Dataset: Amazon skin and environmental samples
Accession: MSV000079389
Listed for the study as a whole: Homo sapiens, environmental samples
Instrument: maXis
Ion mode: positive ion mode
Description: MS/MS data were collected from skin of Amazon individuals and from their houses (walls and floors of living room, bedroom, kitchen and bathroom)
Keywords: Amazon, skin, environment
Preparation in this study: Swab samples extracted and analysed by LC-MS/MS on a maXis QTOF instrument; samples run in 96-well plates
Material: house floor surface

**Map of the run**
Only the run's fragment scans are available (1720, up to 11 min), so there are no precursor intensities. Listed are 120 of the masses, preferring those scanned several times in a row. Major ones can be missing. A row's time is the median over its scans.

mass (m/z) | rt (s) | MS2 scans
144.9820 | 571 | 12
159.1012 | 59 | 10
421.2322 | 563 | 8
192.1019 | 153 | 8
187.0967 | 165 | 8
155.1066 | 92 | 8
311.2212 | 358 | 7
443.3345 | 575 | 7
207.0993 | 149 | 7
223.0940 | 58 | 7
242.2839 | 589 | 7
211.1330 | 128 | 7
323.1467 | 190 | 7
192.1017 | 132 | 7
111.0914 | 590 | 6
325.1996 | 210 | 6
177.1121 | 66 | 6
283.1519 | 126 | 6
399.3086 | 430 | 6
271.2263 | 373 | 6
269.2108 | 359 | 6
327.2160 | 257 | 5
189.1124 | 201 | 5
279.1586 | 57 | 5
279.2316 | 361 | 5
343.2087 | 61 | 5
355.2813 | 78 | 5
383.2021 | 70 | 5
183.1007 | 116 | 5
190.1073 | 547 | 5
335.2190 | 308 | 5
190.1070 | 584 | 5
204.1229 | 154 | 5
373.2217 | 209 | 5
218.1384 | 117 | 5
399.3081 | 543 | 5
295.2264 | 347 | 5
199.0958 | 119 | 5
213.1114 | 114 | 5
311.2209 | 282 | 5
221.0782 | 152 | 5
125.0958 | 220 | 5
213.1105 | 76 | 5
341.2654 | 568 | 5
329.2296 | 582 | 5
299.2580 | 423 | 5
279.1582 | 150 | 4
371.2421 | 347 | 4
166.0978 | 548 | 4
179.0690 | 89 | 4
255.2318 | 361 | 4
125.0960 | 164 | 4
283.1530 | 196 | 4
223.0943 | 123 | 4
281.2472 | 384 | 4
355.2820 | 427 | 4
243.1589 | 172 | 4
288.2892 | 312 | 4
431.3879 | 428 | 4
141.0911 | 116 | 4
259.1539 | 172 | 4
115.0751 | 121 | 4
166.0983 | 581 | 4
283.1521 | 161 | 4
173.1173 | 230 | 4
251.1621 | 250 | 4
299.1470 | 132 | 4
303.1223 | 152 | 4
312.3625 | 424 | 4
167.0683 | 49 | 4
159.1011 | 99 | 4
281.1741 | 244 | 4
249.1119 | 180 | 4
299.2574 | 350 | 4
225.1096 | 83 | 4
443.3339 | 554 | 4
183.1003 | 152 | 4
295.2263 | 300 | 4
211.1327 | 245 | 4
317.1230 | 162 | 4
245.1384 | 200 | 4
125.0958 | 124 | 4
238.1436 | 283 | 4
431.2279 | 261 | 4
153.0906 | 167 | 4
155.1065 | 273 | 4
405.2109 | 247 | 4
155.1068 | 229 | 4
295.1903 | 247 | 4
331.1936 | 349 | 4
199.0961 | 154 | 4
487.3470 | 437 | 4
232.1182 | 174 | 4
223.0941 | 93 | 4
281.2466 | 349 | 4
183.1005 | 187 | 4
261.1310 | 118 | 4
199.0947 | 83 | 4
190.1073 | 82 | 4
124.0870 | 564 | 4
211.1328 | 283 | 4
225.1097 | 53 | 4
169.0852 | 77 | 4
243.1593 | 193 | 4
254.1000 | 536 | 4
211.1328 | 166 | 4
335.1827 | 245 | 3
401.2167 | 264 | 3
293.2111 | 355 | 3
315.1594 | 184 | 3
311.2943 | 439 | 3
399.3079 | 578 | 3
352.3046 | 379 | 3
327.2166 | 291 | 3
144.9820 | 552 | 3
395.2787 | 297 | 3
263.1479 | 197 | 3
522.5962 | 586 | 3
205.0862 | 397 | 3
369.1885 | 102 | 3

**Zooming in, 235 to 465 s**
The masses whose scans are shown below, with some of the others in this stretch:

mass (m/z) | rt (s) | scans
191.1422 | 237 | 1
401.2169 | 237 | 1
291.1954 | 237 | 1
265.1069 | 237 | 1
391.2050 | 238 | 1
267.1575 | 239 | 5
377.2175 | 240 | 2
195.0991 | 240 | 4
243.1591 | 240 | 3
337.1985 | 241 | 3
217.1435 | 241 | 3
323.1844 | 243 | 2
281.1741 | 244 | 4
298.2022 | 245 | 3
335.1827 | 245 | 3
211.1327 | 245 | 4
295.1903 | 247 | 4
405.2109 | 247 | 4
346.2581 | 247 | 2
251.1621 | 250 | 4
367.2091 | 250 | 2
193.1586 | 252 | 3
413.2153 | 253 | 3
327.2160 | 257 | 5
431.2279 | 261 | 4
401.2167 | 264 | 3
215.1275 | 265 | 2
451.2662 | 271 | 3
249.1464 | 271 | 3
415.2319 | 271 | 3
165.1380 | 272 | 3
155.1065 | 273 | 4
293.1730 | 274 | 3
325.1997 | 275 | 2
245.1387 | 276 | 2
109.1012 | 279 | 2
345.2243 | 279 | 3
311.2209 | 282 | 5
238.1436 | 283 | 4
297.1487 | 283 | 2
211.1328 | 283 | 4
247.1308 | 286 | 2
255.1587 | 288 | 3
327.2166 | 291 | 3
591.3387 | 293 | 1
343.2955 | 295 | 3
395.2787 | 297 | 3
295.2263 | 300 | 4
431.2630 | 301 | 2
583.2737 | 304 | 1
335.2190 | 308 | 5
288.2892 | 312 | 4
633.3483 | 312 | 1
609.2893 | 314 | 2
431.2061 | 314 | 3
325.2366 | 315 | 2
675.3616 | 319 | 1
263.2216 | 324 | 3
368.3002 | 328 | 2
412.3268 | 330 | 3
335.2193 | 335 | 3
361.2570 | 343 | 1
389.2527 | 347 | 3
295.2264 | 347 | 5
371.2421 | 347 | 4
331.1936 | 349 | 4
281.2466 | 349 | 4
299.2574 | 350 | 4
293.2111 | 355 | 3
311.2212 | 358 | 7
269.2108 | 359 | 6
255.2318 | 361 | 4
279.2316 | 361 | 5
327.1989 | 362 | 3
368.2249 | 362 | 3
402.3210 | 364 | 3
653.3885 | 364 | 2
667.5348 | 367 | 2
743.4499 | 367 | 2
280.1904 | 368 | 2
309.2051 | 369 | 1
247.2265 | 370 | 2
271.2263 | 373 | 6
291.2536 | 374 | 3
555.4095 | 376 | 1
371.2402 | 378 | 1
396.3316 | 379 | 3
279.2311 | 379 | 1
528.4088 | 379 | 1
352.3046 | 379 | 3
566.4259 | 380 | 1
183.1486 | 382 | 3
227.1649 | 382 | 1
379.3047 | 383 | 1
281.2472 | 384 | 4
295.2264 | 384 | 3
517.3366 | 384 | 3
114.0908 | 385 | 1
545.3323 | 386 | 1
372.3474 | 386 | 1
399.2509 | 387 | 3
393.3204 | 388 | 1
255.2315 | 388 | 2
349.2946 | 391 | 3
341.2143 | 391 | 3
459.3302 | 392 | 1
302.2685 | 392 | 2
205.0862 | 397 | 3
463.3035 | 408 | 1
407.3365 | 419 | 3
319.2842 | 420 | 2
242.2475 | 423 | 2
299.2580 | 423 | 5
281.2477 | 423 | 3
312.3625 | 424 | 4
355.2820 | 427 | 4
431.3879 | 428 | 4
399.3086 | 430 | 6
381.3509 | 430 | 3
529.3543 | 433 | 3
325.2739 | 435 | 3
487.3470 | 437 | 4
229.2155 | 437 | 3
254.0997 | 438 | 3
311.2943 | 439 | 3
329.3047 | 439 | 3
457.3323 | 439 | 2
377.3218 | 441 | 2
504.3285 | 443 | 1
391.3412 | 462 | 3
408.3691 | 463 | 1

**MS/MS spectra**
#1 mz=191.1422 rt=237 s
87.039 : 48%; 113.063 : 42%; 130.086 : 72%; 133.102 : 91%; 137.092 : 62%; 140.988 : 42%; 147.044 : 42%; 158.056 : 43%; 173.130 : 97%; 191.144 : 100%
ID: Ion formula C13H19O+; adduct and structure open. A better scan would help confirm this. Some main peaks are unassigned, so the spectrum may be mixed.

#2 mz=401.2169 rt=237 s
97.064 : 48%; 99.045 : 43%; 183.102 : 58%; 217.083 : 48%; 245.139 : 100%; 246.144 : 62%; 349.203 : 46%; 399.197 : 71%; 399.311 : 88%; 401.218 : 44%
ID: Best ion formula, uncertain: C20H33O8+. Some main peaks are unassigned, so the spectrum may be mixed.

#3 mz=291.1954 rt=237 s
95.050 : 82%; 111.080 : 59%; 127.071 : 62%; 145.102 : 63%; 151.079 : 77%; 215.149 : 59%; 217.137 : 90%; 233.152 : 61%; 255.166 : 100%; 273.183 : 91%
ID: Best ion formula, uncertain: C18H27O3+. Some main peaks are unassigned, so the spectrum may be mixed.

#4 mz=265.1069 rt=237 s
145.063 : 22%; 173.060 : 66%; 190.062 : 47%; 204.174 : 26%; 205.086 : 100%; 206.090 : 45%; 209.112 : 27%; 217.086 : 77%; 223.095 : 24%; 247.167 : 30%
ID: Best ion formula, uncertain: C14H17O5+.

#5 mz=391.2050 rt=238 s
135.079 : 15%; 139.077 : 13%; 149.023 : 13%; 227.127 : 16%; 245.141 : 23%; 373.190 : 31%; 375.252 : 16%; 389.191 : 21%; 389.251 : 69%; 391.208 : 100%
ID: Unassigned.

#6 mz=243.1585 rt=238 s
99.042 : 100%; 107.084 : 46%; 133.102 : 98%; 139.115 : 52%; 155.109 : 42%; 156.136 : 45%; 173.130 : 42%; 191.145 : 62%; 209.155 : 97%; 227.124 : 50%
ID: Best ion formula, uncertain: C13H23O4+. A better scan would help confirm this. Some main peaks are unassigned, so the spectrum may be mixed.

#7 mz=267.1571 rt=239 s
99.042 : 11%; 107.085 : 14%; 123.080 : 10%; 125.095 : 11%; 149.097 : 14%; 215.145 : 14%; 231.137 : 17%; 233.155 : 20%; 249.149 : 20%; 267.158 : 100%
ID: Best ion formula, uncertain: C13H24NaO4+. A better scan would help confirm this.

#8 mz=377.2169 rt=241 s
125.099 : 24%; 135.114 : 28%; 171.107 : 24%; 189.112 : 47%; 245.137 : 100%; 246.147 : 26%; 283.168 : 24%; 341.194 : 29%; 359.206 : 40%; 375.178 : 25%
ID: Best ion formula, uncertain: C18H33O8+.

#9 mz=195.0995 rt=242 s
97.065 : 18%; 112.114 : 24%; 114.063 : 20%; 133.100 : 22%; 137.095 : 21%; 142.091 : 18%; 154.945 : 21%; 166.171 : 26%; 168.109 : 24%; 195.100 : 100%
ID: Best ion formula, uncertain: C9H16NaO3+. A better scan would help confirm this.

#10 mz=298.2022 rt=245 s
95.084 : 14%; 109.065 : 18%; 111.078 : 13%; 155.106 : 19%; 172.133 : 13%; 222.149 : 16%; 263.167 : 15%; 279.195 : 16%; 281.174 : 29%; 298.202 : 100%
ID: Ion formula C16H28NO4+; adduct and structure open.

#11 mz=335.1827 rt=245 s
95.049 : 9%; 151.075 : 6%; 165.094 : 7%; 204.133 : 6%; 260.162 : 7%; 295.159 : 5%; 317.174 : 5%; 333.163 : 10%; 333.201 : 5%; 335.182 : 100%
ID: Best ion formula, uncertain: C17H28NaO5+. A better scan would help confirm this.

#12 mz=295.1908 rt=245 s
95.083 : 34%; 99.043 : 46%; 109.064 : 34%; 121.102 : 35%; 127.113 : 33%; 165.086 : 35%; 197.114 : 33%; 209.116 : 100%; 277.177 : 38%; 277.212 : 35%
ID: Low-mass fragments fit 121.102 C9H13+.

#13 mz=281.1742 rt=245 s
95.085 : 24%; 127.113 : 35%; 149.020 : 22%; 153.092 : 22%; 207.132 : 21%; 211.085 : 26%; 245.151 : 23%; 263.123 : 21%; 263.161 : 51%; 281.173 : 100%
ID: Ion formula C16H25O4+; adduct and structure open. A better scan would help confirm this. Some main peaks are unassigned, so the spectrum may be mixed.

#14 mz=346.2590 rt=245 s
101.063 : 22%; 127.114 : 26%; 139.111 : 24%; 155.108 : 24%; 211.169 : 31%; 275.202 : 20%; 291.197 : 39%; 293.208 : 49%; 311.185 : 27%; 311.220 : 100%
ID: Best ion formula, uncertain: C18H36NO5+. Some main peaks are unassigned, so the spectrum may be mixed.

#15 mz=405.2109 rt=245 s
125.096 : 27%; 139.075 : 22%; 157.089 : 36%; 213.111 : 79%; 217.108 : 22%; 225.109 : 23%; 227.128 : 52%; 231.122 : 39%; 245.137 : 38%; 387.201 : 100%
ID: Best ion formula, uncertain: C19H33O9+. A better scan would help confirm this.

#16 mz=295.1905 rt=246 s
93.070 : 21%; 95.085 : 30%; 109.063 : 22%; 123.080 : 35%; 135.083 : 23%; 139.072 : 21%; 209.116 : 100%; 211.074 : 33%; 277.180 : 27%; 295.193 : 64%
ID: Neutral losses: H2O to 277.180. Low-mass fragments fit 93.070 C7H9+.

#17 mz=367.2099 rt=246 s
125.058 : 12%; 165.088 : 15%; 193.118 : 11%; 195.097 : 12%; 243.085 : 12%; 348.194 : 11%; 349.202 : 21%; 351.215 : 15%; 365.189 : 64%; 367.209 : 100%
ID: Best ion formula, uncertain: C18H32NaO6+. A better scan would help confirm this.

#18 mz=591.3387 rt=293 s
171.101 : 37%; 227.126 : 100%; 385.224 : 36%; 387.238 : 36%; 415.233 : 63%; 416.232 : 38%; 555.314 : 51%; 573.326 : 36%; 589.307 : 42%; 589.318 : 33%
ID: Neutral losses: H2O to 573.326, 2 H2O to 555.314.

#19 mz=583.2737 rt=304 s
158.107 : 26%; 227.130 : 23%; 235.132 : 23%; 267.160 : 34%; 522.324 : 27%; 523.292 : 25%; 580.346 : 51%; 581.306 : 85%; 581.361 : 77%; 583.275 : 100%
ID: Unknown.

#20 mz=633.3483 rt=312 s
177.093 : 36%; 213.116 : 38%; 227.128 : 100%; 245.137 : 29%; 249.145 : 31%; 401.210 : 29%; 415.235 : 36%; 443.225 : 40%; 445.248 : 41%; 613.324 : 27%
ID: No annotation.

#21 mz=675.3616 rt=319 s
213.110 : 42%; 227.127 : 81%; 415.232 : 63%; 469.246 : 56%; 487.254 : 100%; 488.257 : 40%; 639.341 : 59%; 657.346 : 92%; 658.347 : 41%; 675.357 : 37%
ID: Neutral losses: 2 H2O to 639.341.

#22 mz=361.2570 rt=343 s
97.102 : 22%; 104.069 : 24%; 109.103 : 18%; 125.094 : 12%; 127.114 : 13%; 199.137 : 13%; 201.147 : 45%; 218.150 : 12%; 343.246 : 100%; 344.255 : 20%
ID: Best ion formula, uncertain: C19H37O6+. A better scan would help confirm this.
Annotated peaks:
- 343.246 C19H35O5+
- 201.147 C11H21O3+
- 97.102 C7H13+

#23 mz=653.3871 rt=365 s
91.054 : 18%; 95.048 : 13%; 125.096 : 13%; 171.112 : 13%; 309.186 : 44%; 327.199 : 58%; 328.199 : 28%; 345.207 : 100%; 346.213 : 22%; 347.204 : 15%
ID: Best ion formula, uncertain: C36H61O6S2+. A better scan would help confirm this.
Annotated peaks:
- 347.204 C21H31O2S+
- 345.207 C21H29O4+
- 327.199 C18H31O3S+
- 309.186 C21H25O2+
- 125.096 C8H13O+
- 91.054 C7H7+

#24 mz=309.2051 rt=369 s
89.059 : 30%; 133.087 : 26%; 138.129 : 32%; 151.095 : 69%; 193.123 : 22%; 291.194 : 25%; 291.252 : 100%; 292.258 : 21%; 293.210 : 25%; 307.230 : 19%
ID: Ion formula C18H29O4+; adduct and structure open. A better scan would help confirm this. Some main peaks are unassigned, so the spectrum may be mixed.

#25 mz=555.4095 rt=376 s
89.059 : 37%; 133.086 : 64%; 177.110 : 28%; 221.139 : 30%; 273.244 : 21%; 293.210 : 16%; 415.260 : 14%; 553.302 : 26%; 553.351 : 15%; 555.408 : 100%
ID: Best ion formula, uncertain: C28H59O10+. A better scan would help confirm this.

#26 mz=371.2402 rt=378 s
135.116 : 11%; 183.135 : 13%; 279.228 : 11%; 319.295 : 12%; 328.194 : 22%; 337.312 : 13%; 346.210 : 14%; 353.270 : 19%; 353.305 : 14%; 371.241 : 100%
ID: Ion formula C18H36NaO6+; adduct and structure open. Another ion of the same compound would help confirm this.

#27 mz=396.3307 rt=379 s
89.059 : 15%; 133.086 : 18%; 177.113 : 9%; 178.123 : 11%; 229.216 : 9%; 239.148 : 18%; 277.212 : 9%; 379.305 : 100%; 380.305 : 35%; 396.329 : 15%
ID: Ion C20H46NO6+, likely [M+NH4]+ of C20H42O6; structure open. Likely class: Organooxygen compounds. A better scan would help confirm this.
Chance of each structure for C20H42O6 [M+NH4]+:
- 2-[2-[2-[2-(2-decoxyethoxy)ethoxy]ethoxy]ethoxy]ethanol, CCCCCCCCCCOCCOCCOCCOCCOCCO (0.31)
- CC(C)CCCCCCCOCCOCCOCCOCCOCCO (0.10)
- CCCCCCC(C)CCOCCOCCOCCOCCOCCO (0.05)
- CCCCC(C)CCCCOCCOCCOCCOCCOCCO (0.05)
- CCCCCCCC(C)COCCOCCOCCOCCOCCO (0.04)
- other (0.45)
Annotated peaks:
- 396.329 C20H46NO6+ (precursor)
- 379.305 C20H43O6+
- 239.148 C10H23O6+
- 178.123 C11H16NO+
- 133.086 C6H13O3+
- 89.059 C4H9O2+

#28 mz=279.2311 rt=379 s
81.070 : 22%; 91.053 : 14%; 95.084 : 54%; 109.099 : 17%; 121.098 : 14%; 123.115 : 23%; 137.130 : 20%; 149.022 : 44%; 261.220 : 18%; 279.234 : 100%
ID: Best ion formula, uncertain: C18H31O2+. Some main peaks are unassigned, so the spectrum may be mixed.

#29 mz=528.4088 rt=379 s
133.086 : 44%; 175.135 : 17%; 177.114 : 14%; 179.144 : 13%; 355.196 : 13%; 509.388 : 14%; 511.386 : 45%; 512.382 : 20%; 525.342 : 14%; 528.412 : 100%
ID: Best ion formula, uncertain: C26H58NO9+. A better scan would help confirm this.

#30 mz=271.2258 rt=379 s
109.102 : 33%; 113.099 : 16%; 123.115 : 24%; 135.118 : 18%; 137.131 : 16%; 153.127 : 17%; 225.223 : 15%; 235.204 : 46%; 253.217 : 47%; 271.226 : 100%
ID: Best ion formula, uncertain: C16H31O3+.

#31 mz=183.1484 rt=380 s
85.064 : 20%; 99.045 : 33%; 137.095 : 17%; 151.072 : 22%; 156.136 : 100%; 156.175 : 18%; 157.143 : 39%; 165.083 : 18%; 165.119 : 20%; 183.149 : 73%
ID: Best ion formula, uncertain: C10H19N2O+. A better scan would help confirm this. Some main peaks are unassigned, so the spectrum may be mixed.

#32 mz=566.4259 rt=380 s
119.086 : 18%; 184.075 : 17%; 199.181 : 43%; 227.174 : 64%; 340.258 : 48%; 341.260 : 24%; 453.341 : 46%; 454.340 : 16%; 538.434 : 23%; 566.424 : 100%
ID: Ion C30H56N5O5+, likely [M+H]+ of C30H55N5O5; structure open. Likely class: Carboxylic acids and derivatives. A better scan would help confirm this.
Chance of each structure for C30H55N5O5 [M+H]+:
- CC(C)CC1NC(=O)C(CC(C)C)NC(=O)C(CC(C)C)NC(=O)C(CC(C)C)NC(=O)C(CC(C)C)NC1=O (0.15)
- Viscumamide, CCC(C)C1NC(=O)C(CC(C)C)NC(=O)C(C(C)CC)NC(=O)C(CC(C)C)NC(=O)C(CC(C)C)NC1=O (0.11)
- Clavatustide C, CCC(C)C1NC(=O)C(CC(C)C)NC(=O)C(CC(C)C)NC(=O)C(CC(C)C)NC(=O)C(C(C)CC)NC1=O (0.06)
- Cyclo-(L-Ile-Leu-Leu-Leu-Leu), CCC(C)C1NC(=O)C(CC(C)C)NC(=O)C(CC(C)C)NC(=O)C(CC(C)C)NC(=O)C(CC(C)C)NC1=O (0.05)
- other (0.63)
Annotated peaks:
- 566.424 C30H56N5O5+ (precursor)
- 538.434 C29H56N5O4+
- 453.341 C24H45N4O4+
- 340.258 C18H34N3O3+
- 199.181 C11H23N2O+
- 184.075 C12H10NO+
- 119.086 C9H11+

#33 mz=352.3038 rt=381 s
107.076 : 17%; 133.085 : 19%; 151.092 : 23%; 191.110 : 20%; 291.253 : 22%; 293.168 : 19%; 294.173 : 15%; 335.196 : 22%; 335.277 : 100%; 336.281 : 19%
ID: Best ion formula, uncertain: C18H42NO5+. A better scan would help confirm this. Some main peaks are unassigned, so the spectrum may be mixed.

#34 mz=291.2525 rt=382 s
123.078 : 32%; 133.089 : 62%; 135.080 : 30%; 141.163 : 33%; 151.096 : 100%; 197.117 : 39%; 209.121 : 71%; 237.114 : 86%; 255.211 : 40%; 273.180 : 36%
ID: Low-mass fragments fit 141.163 C10H21+.

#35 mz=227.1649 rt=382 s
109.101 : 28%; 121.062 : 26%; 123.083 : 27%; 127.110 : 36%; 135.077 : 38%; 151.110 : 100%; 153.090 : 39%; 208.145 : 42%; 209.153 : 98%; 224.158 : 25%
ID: Neutral losses: H2O to 209.153. Low-mass fragments fit 109.101 C8H13+.

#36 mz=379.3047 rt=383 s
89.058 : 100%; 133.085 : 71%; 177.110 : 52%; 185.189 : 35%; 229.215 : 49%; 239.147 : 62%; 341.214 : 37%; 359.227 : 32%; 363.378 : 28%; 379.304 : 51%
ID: Elutes with scan 27, and together they fit one molecule, C20H42O6, as [M+NH4]+ there and [M+H]+ here. The ion is then C20H43O6+.

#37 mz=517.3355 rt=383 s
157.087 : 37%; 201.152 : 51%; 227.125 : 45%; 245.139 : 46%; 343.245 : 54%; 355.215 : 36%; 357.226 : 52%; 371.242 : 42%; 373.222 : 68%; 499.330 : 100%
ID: Low-mass fragments fit 157.087 C8H13O3+.

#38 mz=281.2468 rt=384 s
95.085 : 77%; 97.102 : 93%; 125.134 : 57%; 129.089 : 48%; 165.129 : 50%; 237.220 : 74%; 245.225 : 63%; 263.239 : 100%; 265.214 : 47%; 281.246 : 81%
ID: Ion formula C18H33O2+; adduct and structure open. A better scan would help confirm this.

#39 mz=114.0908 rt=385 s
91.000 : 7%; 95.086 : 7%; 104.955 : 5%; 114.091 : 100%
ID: Ion formula C6H12NO+; adduct and structure open. A better scan would help confirm this.

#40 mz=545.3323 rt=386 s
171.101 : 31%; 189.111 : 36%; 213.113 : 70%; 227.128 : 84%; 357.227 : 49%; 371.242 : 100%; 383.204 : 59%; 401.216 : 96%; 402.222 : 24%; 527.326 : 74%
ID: Best ion formula, uncertain: C28H49O10+.
Annotated peaks:
- 401.216 C20H33O8+
- 383.204 C20H31O7+
- 371.242 C20H35O6+
- 357.227 C19H33O6+
- 227.128 C12H19O4+
- 213.113 C11H17O4+
- 171.101 C9H15O3+

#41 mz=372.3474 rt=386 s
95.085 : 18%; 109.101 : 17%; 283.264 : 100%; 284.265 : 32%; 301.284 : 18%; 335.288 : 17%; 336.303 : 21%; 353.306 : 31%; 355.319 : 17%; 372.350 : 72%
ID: Best ion formula, uncertain: C22H46NO3+.
Annotated peaks:
- 372.350 C22H46NO3+ (precursor)
- 355.319 C22H43O3+
- 283.264 C18H35O2+
- 109.101 C8H13+
- 95.085 C7H11+

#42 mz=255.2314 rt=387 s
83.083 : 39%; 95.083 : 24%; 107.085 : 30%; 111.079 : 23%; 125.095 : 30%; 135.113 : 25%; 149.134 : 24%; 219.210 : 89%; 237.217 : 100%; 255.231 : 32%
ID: Ion formula C16H31O2+; adduct and structure open. Some main peaks are unassigned, so the spectrum may be mixed.

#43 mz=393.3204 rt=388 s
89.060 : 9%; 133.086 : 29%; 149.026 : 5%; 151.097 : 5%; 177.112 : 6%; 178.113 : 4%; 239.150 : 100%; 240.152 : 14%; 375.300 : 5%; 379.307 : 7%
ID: Best ion formula, uncertain: C21H45O6+. A better scan would help confirm this.
Chance of each structure for C21H44O6 [M+H]+:
- 2-[2-[2-[2-(2-undecoxyethoxy)ethoxy]ethoxy]ethoxy]ethanol, CCCCCCCCCCCOCCOCCOCCOCCOCCO (0.11)
- other (0.89)
Annotated peaks:
- 379.307 C20H43O6+
- 239.150 C10H23O6+
- 151.097 C6H15O4+

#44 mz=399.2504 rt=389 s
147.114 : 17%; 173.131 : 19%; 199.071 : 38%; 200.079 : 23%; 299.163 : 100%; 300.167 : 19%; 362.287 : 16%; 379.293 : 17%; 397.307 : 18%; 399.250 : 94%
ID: Ion formula C18H40O7P+; adduct and structure open. A better scan would help confirm this.

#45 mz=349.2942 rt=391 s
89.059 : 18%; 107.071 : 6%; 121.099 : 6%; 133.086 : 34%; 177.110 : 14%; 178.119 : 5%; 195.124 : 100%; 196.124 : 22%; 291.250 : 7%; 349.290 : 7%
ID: Ion C19H41O5+, likely [M+H]+ of C19H40O5; structure open. A better scan would help confirm this.
Chance of each structure for C19H40O5 [M+H]+:
- 2-[2-[2-(2-undecoxyethoxy)ethoxy]ethoxy]ethanol, CCCCCCCCCCCOCCOCCOCCOCCO (0.30)
- 2-[2-[2-[2-(3-methyldecoxy)ethoxy]ethoxy]ethoxy]ethanol, CCCCCCCC(C)CCOCCOCCOCCOCCO (0.06)
- 2-[2-[2-[2-(2-methyldecoxy)ethoxy]ethoxy]ethoxy]ethanol, CCCCCCCCC(C)COCCOCCOCCOCCO (0.04)
- 2-[2-[2-(2-undecan-5-yloxyethoxy)ethoxy]ethoxy]ethanol, CCCCCCC(CCCC)OCCOCCOCCOCCO (0.03)
- 2-[2-[2-[2-(4-methyldecoxy)ethoxy]ethoxy]ethoxy]ethanol, CCCCCCC(C)CCCOCCOCCOCCOCCO (0.03)
- other (0.54)
Annotated peaks:
- 195.124 C8H19O5+
- 107.071 C4H11O3+

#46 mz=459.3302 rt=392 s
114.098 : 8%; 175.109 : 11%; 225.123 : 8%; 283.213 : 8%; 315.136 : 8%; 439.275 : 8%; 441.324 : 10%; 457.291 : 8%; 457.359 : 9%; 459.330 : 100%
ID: Best ion formula, uncertain: C23H48NaO7+. Another ion of the same compound would help confirm this.

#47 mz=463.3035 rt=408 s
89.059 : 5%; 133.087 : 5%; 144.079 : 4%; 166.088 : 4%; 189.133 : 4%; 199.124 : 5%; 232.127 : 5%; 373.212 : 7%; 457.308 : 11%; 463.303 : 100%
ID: Best ion formula, uncertain: C25H44NaO6+. Another ion of the same compound would help confirm this.

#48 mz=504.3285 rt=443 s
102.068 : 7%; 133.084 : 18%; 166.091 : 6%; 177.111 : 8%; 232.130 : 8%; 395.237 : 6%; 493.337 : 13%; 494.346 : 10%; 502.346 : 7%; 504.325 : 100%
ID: No annotation.

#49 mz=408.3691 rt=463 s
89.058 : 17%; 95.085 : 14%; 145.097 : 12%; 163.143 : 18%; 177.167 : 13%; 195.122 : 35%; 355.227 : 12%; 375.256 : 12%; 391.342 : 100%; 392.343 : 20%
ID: Best ion formula, uncertain: C22H50NO5+.
Chance of each structure for C22H46O5 [M+NH4]+:
- 2-[2-[2-(2-tetradecoxyethoxy)ethoxy]ethoxy]ethanol, CCCCCCCCCCCCCCOCCOCCOCCOCCO (0.37)
- other (0.63)
Annotated peaks:
- 391.342 C22H47O5+
- 195.122 C8H19O5+
- 95.085 C7H11+

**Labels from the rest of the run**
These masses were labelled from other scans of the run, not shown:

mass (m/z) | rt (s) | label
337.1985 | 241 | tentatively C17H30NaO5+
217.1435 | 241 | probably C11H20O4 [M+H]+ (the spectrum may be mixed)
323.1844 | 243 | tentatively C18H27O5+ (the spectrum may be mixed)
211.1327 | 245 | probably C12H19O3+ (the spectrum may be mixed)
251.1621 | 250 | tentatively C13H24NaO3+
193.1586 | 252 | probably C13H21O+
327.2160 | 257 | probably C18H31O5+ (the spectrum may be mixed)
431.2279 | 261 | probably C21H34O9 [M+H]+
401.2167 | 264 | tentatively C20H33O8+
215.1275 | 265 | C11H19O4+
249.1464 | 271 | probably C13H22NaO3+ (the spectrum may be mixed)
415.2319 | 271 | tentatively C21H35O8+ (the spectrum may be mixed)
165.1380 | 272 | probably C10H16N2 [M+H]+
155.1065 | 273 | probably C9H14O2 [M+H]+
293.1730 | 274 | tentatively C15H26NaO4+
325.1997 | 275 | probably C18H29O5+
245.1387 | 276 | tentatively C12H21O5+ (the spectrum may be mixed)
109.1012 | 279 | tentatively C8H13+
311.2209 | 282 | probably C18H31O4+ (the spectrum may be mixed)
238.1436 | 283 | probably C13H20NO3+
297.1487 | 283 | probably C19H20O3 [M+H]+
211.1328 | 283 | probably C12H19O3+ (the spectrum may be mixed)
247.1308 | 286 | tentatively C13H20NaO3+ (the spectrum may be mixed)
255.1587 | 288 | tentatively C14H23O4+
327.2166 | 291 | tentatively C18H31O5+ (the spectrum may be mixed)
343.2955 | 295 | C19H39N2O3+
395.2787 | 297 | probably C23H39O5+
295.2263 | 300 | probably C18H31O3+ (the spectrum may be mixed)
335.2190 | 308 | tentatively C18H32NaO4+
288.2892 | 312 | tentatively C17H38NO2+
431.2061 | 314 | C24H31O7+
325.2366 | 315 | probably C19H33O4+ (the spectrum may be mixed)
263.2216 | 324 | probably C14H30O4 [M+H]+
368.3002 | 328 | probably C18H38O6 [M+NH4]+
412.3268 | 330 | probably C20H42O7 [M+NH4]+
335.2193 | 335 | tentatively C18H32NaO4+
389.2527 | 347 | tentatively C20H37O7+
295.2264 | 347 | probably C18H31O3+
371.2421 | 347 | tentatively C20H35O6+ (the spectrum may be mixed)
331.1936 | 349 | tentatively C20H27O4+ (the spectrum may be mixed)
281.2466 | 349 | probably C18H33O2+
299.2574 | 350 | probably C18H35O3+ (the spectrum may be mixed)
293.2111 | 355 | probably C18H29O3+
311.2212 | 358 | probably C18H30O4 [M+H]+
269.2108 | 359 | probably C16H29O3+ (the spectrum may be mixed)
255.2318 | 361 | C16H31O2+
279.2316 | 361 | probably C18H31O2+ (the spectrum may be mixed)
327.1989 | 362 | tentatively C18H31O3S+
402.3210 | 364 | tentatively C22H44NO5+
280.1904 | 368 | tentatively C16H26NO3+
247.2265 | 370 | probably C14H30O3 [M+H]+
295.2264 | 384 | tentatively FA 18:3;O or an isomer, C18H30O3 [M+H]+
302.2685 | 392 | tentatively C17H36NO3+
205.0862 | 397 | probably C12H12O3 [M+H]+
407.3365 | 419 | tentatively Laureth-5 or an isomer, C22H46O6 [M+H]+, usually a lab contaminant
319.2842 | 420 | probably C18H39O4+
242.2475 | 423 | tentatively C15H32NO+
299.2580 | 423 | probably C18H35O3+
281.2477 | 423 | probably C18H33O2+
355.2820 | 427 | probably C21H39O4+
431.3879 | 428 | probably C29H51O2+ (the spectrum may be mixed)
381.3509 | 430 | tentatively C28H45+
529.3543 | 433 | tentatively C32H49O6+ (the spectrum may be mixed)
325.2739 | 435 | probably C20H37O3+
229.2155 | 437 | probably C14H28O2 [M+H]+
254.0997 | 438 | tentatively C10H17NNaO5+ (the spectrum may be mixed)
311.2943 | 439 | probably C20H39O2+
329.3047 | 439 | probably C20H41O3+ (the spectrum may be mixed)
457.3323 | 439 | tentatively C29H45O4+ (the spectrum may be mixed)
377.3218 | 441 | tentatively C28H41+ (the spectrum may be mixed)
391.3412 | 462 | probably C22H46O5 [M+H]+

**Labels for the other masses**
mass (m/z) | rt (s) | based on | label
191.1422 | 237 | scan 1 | probably C13H19O+ (the spectrum may be mixed)
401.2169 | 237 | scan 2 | tentatively C20H33O8+ (the spectrum may be mixed)
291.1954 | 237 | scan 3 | tentatively C18H27O3+ (the spectrum may be mixed)
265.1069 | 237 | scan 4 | tentatively C14H17O5+
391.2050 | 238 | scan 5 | unassigned
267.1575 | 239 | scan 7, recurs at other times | tentatively C13H24NaO4+ (perhaps background, or a peak's tail)
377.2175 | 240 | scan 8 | tentatively C18H33O8+
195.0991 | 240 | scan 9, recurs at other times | tentatively C9H16NaO3+ (perhaps background, or a peak's tail)
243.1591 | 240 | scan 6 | tentatively C13H23O4+ (the spectrum may be mixed)
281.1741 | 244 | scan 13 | probably C16H25O4+ (the spectrum may be mixed)
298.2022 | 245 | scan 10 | probably C16H28NO4+
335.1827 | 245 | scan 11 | tentatively C17H28NaO5+
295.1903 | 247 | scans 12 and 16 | unassigned
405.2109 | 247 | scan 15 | tentatively C19H33O9+
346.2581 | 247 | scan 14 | tentatively C18H36NO5+ (the spectrum may be mixed)
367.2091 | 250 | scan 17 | tentatively C18H32NaO6+
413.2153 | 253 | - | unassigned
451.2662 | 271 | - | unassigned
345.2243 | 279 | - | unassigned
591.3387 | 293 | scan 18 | unassigned
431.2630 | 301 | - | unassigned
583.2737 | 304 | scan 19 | unassigned
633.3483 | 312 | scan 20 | unassigned
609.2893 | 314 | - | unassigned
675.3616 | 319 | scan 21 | unassigned
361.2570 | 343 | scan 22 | tentatively C19H37O6+
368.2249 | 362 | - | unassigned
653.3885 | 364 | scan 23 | tentatively C36H61O6S2+
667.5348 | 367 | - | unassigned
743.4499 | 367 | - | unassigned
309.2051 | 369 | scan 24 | probably C18H29O4+ (the spectrum may be mixed)
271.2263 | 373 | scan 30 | tentatively C16H31O3+
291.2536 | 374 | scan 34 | unassigned
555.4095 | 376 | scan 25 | tentatively C28H59O10+
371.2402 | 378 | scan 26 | probably C18H36NaO6+
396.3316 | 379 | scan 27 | probably C20H42O6 [M+NH4]+
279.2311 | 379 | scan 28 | tentatively C18H31O2+ (the spectrum may be mixed)
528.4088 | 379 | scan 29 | tentatively C26H58NO9+
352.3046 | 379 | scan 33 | tentatively C18H42NO5+ (the spectrum may be mixed)
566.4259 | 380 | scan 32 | probably C30H55N5O5 [M+H]+
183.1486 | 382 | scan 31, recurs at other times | tentatively C10H19N2O+ (the spectrum may be mixed) (perhaps background, or a peak's tail)
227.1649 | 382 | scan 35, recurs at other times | unassigned (perhaps background, or a peak's tail)
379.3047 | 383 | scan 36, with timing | probably [M+H]+ of the molecule that gives 396.3316 (C20H42O6)
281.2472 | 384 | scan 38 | probably C18H33O2+
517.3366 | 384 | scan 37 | unassigned
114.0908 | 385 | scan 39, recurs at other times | probably C6H12NO+ (perhaps background, or a peak's tail)
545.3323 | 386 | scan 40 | tentatively C28H49O10+
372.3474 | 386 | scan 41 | tentatively C22H46NO3+
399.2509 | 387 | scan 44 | probably C18H40O7P+
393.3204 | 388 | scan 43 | tentatively C21H45O6+
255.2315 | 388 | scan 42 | probably C16H31O2+ (the spectrum may be mixed)
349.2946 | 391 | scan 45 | probably C19H40O5 [M+H]+
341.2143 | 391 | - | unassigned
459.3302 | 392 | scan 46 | tentatively C23H48NaO7+
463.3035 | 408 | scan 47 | tentatively C25H44NaO6+
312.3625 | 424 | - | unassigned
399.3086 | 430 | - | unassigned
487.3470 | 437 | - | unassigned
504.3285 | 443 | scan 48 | unassigned
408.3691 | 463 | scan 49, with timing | probably [M+NH4]+ of the molecule that gives 391.3412 (C22H46O5)

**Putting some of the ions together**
- At 379 s, 2 masses probably come from one molecule, C20H42O6: 396.3316 [M+NH4]+ and 379.3047 [M+H]+.
- At 462 s, 2 masses probably come from one molecule, C22H46O5: 391.3412 [M+H]+ and 408.3691 [M+NH4]+.